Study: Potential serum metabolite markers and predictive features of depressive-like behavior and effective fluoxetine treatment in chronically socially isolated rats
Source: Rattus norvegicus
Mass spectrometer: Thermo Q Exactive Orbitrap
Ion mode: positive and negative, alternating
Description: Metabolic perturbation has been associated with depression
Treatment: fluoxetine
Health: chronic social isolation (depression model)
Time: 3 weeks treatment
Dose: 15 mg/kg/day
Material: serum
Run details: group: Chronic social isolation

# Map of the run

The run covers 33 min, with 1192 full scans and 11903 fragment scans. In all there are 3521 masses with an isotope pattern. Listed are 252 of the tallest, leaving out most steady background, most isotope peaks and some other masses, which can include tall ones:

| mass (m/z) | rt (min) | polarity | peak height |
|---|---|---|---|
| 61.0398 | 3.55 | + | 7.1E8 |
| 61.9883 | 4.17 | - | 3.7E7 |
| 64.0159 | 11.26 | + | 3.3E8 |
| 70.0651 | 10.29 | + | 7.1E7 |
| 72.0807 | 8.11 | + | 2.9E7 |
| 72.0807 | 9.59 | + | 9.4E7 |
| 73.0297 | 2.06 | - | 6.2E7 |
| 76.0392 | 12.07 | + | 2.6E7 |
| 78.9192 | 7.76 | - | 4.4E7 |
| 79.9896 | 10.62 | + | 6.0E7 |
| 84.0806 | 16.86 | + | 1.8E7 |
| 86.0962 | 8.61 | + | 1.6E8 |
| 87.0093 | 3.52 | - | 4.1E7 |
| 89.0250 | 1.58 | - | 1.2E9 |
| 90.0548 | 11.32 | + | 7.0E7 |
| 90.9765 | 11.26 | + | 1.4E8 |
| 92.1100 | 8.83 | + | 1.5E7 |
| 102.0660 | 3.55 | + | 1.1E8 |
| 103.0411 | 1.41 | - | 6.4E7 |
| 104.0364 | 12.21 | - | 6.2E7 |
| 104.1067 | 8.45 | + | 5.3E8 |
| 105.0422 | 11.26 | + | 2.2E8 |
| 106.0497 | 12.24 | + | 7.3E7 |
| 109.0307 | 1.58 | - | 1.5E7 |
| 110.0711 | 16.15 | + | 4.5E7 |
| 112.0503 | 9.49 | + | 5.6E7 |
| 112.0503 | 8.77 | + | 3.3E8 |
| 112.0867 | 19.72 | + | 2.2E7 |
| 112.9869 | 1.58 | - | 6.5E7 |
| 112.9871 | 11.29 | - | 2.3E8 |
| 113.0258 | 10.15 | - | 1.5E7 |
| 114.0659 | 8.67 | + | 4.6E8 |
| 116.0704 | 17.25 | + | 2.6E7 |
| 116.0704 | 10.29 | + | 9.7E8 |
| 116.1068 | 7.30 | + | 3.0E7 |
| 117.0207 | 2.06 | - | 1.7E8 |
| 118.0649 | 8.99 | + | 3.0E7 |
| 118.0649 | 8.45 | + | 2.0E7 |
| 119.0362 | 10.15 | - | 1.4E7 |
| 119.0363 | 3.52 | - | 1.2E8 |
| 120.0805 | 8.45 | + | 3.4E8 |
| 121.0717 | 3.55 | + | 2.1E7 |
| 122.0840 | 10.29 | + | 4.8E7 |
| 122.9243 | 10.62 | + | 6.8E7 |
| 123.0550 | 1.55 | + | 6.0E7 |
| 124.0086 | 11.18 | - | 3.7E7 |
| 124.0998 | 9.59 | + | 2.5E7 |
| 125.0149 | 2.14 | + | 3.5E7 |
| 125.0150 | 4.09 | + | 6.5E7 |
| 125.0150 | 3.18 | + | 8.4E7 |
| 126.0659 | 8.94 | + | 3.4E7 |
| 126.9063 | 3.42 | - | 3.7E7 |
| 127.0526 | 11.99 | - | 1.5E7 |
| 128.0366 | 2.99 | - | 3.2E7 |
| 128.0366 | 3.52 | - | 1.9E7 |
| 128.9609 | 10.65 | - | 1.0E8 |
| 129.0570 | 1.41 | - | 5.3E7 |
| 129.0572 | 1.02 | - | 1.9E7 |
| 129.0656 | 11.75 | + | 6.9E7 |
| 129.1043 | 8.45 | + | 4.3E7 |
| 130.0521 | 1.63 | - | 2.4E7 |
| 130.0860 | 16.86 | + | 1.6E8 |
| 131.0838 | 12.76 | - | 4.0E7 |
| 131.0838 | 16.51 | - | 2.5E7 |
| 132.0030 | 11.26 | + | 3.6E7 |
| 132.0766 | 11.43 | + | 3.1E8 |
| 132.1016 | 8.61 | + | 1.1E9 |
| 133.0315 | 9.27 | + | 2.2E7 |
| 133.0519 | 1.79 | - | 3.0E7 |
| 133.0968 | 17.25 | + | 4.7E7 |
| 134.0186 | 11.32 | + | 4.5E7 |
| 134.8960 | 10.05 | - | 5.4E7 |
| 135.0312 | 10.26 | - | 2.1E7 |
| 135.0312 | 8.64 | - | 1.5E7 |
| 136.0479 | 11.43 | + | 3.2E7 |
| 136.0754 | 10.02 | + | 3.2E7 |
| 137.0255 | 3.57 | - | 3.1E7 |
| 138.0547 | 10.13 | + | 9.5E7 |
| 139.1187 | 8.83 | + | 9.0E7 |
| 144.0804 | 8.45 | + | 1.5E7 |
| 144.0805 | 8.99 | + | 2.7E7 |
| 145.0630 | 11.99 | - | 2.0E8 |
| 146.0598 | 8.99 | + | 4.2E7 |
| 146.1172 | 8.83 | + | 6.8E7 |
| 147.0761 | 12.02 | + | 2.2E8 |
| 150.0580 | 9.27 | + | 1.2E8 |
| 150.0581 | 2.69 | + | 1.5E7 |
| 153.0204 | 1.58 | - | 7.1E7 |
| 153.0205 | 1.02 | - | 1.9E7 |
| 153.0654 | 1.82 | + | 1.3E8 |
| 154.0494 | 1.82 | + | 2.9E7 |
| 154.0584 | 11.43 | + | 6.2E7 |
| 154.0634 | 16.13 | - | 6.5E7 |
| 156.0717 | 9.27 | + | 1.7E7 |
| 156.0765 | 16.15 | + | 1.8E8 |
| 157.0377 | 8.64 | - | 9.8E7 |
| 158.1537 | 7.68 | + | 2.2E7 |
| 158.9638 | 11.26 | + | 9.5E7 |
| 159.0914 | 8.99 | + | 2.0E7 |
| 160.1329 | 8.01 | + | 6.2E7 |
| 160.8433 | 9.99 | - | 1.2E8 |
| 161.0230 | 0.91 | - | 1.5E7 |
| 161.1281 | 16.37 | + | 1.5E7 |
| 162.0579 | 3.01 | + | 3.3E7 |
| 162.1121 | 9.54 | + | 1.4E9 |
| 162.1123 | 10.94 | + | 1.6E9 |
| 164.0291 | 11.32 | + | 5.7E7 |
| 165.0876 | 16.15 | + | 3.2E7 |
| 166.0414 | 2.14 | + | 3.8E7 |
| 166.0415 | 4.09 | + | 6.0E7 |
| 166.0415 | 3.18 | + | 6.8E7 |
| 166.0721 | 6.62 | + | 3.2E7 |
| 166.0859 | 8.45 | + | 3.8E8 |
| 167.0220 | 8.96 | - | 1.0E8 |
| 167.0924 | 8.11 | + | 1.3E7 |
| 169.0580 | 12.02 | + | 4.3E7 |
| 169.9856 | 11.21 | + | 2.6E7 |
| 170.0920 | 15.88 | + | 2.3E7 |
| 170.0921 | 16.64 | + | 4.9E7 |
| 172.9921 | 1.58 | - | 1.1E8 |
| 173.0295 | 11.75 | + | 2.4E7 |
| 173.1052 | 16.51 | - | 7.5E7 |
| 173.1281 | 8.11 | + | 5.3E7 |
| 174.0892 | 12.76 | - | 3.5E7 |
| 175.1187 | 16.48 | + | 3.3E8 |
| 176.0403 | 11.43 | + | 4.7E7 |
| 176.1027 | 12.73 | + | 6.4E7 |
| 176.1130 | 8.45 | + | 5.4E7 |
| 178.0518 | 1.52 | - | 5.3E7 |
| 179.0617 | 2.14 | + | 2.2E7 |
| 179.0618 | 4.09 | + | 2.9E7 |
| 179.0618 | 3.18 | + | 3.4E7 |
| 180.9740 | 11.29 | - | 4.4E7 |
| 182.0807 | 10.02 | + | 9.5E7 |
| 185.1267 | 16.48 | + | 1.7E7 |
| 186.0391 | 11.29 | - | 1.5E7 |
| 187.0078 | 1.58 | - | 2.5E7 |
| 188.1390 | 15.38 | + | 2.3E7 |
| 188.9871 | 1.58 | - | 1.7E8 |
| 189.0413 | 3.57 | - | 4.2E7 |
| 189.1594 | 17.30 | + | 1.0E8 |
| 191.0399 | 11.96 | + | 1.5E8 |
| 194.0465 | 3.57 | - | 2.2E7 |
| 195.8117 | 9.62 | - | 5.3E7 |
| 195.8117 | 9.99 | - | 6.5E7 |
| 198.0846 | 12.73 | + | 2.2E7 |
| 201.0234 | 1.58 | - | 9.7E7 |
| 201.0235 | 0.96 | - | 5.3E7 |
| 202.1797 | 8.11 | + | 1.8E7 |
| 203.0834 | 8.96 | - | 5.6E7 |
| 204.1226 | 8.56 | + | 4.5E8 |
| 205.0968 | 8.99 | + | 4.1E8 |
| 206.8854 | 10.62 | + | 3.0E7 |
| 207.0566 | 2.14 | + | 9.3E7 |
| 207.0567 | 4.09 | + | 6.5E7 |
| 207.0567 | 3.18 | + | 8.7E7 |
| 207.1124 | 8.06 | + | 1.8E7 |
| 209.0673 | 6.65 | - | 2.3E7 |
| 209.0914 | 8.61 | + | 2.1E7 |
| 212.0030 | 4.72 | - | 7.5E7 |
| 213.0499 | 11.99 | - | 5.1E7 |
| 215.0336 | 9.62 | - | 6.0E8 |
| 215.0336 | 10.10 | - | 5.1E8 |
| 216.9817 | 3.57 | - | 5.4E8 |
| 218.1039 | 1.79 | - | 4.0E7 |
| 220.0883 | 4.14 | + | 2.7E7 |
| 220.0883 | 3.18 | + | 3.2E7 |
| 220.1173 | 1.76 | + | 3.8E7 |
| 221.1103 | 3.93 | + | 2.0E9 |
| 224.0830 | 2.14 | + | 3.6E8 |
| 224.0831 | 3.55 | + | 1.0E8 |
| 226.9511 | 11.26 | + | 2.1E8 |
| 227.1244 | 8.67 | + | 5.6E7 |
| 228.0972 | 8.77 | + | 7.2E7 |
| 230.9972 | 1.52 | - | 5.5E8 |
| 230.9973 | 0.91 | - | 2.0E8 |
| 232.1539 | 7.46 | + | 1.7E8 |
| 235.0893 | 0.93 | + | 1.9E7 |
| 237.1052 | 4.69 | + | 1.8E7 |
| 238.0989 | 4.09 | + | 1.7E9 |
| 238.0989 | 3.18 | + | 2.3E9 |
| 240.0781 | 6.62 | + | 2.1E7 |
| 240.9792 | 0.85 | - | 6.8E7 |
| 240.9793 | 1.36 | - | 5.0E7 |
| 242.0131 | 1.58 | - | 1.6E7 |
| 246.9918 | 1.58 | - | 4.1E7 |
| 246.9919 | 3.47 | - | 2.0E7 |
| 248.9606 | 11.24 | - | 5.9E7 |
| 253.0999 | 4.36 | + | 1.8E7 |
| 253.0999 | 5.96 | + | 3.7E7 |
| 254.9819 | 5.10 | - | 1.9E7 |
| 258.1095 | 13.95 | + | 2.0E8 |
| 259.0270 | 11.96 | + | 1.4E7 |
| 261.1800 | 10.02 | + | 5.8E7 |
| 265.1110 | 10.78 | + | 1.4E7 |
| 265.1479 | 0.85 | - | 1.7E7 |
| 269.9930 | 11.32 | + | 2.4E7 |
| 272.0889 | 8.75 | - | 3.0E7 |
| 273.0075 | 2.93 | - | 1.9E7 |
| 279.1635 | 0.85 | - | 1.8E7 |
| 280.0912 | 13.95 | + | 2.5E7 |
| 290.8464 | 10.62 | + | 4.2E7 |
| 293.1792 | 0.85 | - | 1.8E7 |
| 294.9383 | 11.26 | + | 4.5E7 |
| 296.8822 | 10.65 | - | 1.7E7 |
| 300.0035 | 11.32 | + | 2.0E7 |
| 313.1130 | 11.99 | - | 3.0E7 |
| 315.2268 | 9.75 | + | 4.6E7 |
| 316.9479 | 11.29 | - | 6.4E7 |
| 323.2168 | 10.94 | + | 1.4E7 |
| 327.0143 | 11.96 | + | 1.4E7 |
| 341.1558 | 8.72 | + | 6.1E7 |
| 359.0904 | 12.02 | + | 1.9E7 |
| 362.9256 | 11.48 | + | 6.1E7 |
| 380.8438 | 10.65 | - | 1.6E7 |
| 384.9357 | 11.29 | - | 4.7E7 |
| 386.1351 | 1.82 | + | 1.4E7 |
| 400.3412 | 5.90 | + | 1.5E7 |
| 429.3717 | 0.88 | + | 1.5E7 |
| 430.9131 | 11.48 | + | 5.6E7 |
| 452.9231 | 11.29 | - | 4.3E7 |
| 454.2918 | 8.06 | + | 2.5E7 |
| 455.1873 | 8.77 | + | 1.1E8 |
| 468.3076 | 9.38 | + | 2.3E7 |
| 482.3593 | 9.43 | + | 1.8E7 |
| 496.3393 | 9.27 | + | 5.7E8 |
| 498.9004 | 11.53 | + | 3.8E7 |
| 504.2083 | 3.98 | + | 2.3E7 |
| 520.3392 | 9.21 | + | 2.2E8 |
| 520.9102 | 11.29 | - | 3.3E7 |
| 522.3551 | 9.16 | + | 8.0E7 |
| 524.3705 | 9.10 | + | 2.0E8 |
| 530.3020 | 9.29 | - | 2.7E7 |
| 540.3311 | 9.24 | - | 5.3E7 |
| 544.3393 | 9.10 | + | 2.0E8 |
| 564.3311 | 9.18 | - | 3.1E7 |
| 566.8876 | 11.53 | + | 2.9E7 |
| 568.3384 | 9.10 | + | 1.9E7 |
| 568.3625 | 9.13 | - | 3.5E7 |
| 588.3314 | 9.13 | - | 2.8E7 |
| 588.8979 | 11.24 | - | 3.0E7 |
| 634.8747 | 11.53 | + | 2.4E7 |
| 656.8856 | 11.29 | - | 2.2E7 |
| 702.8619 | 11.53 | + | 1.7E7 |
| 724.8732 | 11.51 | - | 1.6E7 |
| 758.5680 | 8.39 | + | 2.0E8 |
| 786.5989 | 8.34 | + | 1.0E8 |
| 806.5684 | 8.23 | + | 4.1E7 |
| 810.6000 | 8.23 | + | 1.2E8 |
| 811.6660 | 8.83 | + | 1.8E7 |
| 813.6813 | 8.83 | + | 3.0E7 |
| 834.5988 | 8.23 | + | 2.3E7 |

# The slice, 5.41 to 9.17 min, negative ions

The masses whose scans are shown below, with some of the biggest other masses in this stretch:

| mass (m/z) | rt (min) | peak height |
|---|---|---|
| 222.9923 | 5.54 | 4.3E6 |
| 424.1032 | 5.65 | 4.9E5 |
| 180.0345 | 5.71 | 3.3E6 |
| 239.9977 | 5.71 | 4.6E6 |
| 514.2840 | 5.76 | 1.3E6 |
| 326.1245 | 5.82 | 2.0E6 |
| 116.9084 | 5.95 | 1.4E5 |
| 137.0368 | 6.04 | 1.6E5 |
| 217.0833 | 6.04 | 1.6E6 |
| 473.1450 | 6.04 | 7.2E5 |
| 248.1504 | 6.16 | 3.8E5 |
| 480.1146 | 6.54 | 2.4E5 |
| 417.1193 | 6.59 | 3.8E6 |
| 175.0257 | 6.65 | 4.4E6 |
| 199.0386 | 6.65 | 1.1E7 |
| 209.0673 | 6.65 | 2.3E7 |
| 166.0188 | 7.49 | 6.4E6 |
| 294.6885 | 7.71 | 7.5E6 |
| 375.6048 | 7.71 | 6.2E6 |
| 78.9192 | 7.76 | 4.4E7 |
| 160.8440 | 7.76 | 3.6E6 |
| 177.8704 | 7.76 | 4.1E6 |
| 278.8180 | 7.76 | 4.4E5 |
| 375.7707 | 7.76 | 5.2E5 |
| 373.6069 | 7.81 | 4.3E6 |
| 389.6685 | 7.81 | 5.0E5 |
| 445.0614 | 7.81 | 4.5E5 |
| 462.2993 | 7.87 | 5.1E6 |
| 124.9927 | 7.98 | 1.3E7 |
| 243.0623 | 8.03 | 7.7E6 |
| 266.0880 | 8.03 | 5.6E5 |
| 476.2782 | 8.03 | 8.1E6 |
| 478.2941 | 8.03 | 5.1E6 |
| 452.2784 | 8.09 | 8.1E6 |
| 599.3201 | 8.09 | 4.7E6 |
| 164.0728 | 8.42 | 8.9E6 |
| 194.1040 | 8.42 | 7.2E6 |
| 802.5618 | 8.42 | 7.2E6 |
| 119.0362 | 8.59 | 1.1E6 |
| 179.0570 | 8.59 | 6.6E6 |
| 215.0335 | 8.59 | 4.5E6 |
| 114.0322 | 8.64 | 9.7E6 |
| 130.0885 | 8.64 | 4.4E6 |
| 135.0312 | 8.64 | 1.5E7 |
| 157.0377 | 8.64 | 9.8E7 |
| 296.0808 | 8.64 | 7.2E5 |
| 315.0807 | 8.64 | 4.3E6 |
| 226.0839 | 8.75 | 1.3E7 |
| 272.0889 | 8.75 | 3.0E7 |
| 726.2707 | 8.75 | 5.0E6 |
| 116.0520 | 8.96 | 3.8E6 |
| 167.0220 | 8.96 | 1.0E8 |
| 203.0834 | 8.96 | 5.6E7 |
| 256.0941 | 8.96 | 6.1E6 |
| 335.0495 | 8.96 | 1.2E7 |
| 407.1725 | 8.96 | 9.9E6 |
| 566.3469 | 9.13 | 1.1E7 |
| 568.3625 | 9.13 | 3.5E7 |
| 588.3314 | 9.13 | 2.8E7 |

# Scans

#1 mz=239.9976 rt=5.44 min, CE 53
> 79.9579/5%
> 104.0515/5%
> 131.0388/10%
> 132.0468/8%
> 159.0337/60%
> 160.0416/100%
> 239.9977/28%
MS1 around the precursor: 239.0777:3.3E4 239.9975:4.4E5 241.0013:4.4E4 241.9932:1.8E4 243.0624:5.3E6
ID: Ion formula probably C9H6NO5S-.
Annotated peaks: 104.0515 = C7H6N-; 132.0468 = C8H6NO-; 159.0337 = C9H5NO2-•; 160.0416 = C9H6NO2- loss of SO3; 239.9977 = precursor

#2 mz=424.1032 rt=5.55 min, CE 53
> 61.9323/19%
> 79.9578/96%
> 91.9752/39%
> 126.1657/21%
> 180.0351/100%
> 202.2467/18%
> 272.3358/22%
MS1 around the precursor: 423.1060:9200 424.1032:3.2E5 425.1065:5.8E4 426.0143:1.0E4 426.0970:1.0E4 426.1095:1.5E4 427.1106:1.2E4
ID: Unassigned.

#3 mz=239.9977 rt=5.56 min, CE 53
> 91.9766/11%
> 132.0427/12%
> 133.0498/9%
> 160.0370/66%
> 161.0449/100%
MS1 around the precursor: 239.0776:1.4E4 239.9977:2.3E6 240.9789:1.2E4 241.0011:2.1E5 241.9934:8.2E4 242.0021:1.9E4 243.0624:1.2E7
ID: Ion formula probably C9H6NO5S-. This scan alone may not settle the call. Some main peaks are unassigned, so the spectrum may be mixed.

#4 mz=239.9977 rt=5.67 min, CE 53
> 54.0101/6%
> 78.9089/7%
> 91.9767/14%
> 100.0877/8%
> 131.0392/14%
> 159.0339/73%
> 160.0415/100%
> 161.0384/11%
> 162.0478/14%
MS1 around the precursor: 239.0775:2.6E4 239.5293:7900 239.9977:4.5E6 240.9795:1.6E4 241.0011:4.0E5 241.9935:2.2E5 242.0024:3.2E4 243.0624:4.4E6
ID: Ion formula probably C9H6NO5S-.
Annotated peaks: 159.0339 = C9H5NO2-•; 160.0415 = C9H6NO2- loss of SO3

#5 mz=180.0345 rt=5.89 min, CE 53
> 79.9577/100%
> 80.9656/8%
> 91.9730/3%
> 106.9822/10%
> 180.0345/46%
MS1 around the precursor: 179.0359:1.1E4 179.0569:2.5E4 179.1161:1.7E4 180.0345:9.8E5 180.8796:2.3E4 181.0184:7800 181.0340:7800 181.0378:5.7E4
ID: Reads as inorganic or metal-containing ion.

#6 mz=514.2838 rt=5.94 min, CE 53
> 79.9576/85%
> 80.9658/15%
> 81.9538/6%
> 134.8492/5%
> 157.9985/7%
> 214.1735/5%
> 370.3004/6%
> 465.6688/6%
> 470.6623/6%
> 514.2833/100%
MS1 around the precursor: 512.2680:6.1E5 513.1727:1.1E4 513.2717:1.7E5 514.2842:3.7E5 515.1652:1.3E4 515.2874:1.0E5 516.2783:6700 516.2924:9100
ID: Likely Taurocholic acid, CC(CCC(=O)NCCS(=O)(=O)O)C1CCC2C3C(O)CC4CC(O)CCC4(C)C3CC(O)C12C or a close isomer (C26H45NO7S, [M-H]-).
Annotated peaks: 80.9658 = HO3S-; 514.2833 = precursor
Ranked candidates for C26H45NO7S [M-H]-: Taurocholic acid, CC(CCC(=O)NCCS(=O)(=O)O)C1CCC2C3C(O)CC4CC(O)CCC4(C)C3CC(O)C12C, p=0.14; CC(CCC(=O)NCCS(=O)(=O)O)C1CCC2C3(O)CCC4CC(O)CCC4(C)C3CC(O)C12C, p=0.08; CC1CC(O)CC2CC(O)C3C(CC(O)C4(C)C(C(C)CCC(=O)NCCS(=O)(=O)O)CCC34)C12, p=0.03; CC(CCC(=O)NCCS(=O)(=O)O)C1CCC2C3C(O)CC4(O)CC(O)CCC4(C)C3CCC12C, p=0.03; something else, p=0.72

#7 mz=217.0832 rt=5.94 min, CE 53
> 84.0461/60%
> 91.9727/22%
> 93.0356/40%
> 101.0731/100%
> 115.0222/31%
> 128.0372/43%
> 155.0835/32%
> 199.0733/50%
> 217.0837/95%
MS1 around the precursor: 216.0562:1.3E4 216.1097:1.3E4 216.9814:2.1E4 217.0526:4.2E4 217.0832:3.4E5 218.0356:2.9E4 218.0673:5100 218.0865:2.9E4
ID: Tentatively N-lactoylglutamine, CC(O)C(=O)NC(CCC(N)=O)C(=O)O (C8H14N2O5, [M-H]-). Class: Carboxylic acids and derivatives. This scan alone may not settle the call.
Annotated peaks: 84.0461 = C4H6NO-; 93.0356 = C6H5O-; 101.0731 = C4H9N2O-; 155.0835 = C7H11N2O2- loss of CH2O3; 199.0733 = C8H11N2O4- loss of H2O; 217.0837 = precursor
Ranked candidates for C8H14N2O5 [M-H]-: N-lactoylglutamine, CC(O)C(=O)NC(CCC(N)=O)C(=O)O, p=0.62; something else, p=0.38

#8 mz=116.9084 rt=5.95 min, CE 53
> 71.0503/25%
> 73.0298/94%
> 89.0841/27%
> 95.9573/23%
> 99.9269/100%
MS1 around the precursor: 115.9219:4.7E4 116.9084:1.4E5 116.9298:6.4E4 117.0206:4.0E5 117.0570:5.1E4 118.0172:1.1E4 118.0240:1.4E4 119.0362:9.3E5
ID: Reads as inorganic or metal-containing ion. This scan alone may not settle the call. The spectrum may be mixed.

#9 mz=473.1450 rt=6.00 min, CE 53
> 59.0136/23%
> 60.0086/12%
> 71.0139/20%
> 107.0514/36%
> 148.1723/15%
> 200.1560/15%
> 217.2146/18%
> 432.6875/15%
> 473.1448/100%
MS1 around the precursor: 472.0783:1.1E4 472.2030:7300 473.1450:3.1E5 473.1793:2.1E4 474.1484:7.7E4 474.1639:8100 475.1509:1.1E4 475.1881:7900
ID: Ion C24H25O10-, likely [M-H]- of C24H26O10; structure open. This scan alone may not settle the call.
Annotated peaks: 59.0136 = C2H3O2-; 71.0139 = C3H3O2-; 107.0514 = C7H7O-; 473.1448 = precursor
Ranked candidates for C24H26O10 [M-H]-: Enterolactone 3''-glucuronide, O=C1OCC(Cc2cccc(OC3OC(C(=O)O)C(O)C(O)C3O)c2)C1Cc1cccc(O)c1, p=0.33; Enterolactone 3'-glucuronide, O=C1OCC(Cc2cccc(O)c2)C1Cc1cccc(OC2OC(C(=O)O)C(O)C(O)C2O)c1, p=0.15; something else, p=0.52

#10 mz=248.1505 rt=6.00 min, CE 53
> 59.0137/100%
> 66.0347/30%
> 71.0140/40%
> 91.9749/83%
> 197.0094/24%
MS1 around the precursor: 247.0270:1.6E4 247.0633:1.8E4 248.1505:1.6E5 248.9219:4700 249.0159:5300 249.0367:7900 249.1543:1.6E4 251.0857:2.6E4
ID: Tentative formulas, best first: C11H22NO5-, score 0.52. Top candidate: [M-H]- of C11H23NO5. Under C11H22NO5-: assigned ions: 71.0140 C3H3O2-, 66.0347 C4H4N-, 59.0137 C2H3O2-.

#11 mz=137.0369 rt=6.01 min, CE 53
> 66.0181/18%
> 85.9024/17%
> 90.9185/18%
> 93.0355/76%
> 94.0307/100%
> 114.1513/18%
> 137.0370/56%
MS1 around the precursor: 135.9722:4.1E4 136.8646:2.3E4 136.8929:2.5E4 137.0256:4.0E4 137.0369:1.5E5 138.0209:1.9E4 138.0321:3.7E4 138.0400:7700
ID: Neutral losses: HNCO to 94.0307.

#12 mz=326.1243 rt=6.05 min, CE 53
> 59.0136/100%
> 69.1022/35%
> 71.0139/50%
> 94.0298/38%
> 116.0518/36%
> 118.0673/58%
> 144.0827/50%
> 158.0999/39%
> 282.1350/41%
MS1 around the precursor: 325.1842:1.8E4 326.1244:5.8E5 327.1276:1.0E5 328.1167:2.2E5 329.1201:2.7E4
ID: Ion formula probably C15H20NO7-. This scan alone may not settle the call.
Annotated peaks: 59.0136 = C2H3O2-; 71.0139 = C3H3O2-; 94.0298 = C5H4NO-; 116.0518 = C8H6N-; 118.0673 = C8H8N-; 144.0827 = C10H10N-; 282.1350 = C14H20NO5- loss of CO2

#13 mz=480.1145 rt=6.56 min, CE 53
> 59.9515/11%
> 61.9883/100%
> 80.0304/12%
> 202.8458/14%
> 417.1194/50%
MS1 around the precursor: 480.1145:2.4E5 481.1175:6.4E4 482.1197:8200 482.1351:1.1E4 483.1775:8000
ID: Tentative formulas, best first: C21H22NO12-, score 0.56.

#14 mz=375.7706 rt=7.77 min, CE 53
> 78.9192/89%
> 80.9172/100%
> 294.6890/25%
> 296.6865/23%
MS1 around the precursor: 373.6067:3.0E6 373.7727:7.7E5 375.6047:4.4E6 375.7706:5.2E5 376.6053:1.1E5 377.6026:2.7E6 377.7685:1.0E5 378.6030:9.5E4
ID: Reads as inorganic or metal-containing ion. The spectrum may be mixed.

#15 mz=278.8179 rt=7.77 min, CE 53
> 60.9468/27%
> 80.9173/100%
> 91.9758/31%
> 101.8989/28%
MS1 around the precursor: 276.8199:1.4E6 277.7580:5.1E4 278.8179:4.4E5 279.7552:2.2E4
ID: Reads as inorganic or metal-containing ion.

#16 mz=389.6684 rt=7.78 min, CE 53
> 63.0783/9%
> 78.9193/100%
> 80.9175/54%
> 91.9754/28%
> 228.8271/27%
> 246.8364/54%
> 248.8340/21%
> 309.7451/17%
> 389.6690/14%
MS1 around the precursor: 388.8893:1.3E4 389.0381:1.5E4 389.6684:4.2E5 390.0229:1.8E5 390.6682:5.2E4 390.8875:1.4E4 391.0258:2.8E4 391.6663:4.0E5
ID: Reads as inorganic or metal-containing ion.

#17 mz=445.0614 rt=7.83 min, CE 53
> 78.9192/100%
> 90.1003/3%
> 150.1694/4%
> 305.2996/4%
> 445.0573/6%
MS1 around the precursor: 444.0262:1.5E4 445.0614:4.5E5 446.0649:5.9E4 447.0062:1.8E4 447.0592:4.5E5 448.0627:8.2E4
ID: Reads as inorganic or metal-containing ion.

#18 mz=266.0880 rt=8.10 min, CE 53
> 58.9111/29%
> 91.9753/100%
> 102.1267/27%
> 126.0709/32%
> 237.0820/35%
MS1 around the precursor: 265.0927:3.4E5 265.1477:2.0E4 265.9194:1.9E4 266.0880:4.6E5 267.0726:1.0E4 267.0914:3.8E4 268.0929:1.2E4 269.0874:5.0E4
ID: Ion formula probably C9H16NO8-. Some main peaks are unassigned, so the spectrum may be mixed.

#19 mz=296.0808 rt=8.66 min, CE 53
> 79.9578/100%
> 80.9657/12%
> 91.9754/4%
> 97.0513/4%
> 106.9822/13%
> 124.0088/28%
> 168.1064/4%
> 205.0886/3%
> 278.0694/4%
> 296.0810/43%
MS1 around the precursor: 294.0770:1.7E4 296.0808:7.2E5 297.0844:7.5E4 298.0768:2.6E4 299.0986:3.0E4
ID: Tentative formulas, best first: C10H18NO7S-, score 0.21.

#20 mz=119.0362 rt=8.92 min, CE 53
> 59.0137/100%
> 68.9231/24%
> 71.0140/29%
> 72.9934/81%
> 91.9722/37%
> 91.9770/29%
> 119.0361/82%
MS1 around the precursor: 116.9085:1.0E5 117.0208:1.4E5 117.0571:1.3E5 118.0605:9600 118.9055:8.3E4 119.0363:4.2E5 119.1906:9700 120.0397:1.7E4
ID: Ion formula probably C5H3N4-. Another ion of the same compound would help confirm this. Some main peaks are unassigned, so the spectrum may be mixed.

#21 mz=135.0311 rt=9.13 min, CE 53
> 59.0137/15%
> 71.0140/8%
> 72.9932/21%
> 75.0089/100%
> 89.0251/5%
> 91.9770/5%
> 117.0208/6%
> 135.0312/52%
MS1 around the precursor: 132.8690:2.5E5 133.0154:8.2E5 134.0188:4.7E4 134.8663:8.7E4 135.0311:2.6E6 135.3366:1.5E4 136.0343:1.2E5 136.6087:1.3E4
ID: Ion formula probably C5H3N4O-. This spectrum alone may not be enough to confirm it. Some main peaks are unassigned, so the spectrum may be mixed.

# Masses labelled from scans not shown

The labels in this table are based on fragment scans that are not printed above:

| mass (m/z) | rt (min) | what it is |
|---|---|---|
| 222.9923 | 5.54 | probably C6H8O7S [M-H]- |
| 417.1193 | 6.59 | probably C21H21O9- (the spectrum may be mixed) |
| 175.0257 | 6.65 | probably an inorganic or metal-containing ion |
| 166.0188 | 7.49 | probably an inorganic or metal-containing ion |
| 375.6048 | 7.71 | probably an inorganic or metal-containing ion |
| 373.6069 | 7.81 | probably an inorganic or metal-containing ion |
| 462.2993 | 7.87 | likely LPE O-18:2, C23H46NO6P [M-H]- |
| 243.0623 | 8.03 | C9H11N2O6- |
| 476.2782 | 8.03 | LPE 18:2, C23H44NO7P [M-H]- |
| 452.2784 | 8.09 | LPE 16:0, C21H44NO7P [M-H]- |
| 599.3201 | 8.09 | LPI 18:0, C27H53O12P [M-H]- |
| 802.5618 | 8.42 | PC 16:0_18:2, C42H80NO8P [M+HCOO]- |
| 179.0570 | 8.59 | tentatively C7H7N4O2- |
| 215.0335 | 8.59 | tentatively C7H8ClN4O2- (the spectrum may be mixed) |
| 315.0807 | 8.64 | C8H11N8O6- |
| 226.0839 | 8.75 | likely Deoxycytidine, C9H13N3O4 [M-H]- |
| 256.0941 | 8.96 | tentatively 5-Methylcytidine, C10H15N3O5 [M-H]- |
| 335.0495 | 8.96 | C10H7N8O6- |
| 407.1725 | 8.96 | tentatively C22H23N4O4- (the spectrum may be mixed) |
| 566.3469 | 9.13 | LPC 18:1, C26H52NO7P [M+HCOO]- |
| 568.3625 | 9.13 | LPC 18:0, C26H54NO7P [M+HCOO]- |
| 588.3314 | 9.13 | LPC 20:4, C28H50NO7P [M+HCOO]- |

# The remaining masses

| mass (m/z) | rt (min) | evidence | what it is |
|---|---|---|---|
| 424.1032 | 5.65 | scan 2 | no label |
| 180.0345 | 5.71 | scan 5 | probably an inorganic or metal-containing ion |
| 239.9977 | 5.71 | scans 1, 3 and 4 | tentatively C9H6NO5S- |
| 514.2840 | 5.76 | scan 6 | likely Taurocholic acid or an isomer, C26H45NO7S [M-H]- |
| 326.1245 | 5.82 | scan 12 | tentatively C15H20NO7- |
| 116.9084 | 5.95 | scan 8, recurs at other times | probably an inorganic or metal-containing ion (perhaps background, or a peak's tail) |
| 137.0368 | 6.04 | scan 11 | no label |
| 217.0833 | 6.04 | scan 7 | tentatively N-lactoylglutamine, C8H14N2O5 [M-H]- |
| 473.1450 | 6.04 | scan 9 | probably C24H26O10 [M-H]- |
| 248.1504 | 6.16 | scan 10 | no label |
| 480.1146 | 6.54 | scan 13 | no label |
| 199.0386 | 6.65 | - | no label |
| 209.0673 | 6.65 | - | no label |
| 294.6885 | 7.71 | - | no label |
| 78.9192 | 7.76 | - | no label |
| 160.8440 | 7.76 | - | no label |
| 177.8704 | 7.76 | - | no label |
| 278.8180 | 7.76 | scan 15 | probably an inorganic or metal-containing ion |
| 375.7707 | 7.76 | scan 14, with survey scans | probably an isotope peak of 373.7728 |
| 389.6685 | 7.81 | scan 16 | probably an inorganic or metal-containing ion |
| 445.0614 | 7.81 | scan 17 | probably an inorganic or metal-containing ion |
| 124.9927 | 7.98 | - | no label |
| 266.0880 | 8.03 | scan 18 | tentatively C9H16NO8- (the spectrum may be mixed) |
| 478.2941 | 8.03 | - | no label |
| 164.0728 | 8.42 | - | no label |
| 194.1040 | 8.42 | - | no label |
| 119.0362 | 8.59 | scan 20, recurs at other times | tentatively C5H3N4- (the spectrum may be mixed) (perhaps background, or a peak's tail) |
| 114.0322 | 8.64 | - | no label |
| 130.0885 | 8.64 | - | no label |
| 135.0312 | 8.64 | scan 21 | tentatively C5H3N4O- (the spectrum may be mixed) |
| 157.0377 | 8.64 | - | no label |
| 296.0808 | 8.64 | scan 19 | no label |
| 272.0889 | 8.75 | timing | probably [M+HCOO]- of the molecule that gives 226.0839 (likely Deoxycytidine) |
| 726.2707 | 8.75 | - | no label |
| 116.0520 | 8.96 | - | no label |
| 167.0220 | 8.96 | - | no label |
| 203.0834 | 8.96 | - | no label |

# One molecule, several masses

- At 8.75 min, 2 masses probably come from one molecule, likely Deoxycytidine (C9H13N3O4): 226.0839 [M-H]- and 272.0889 [M+HCOO]-.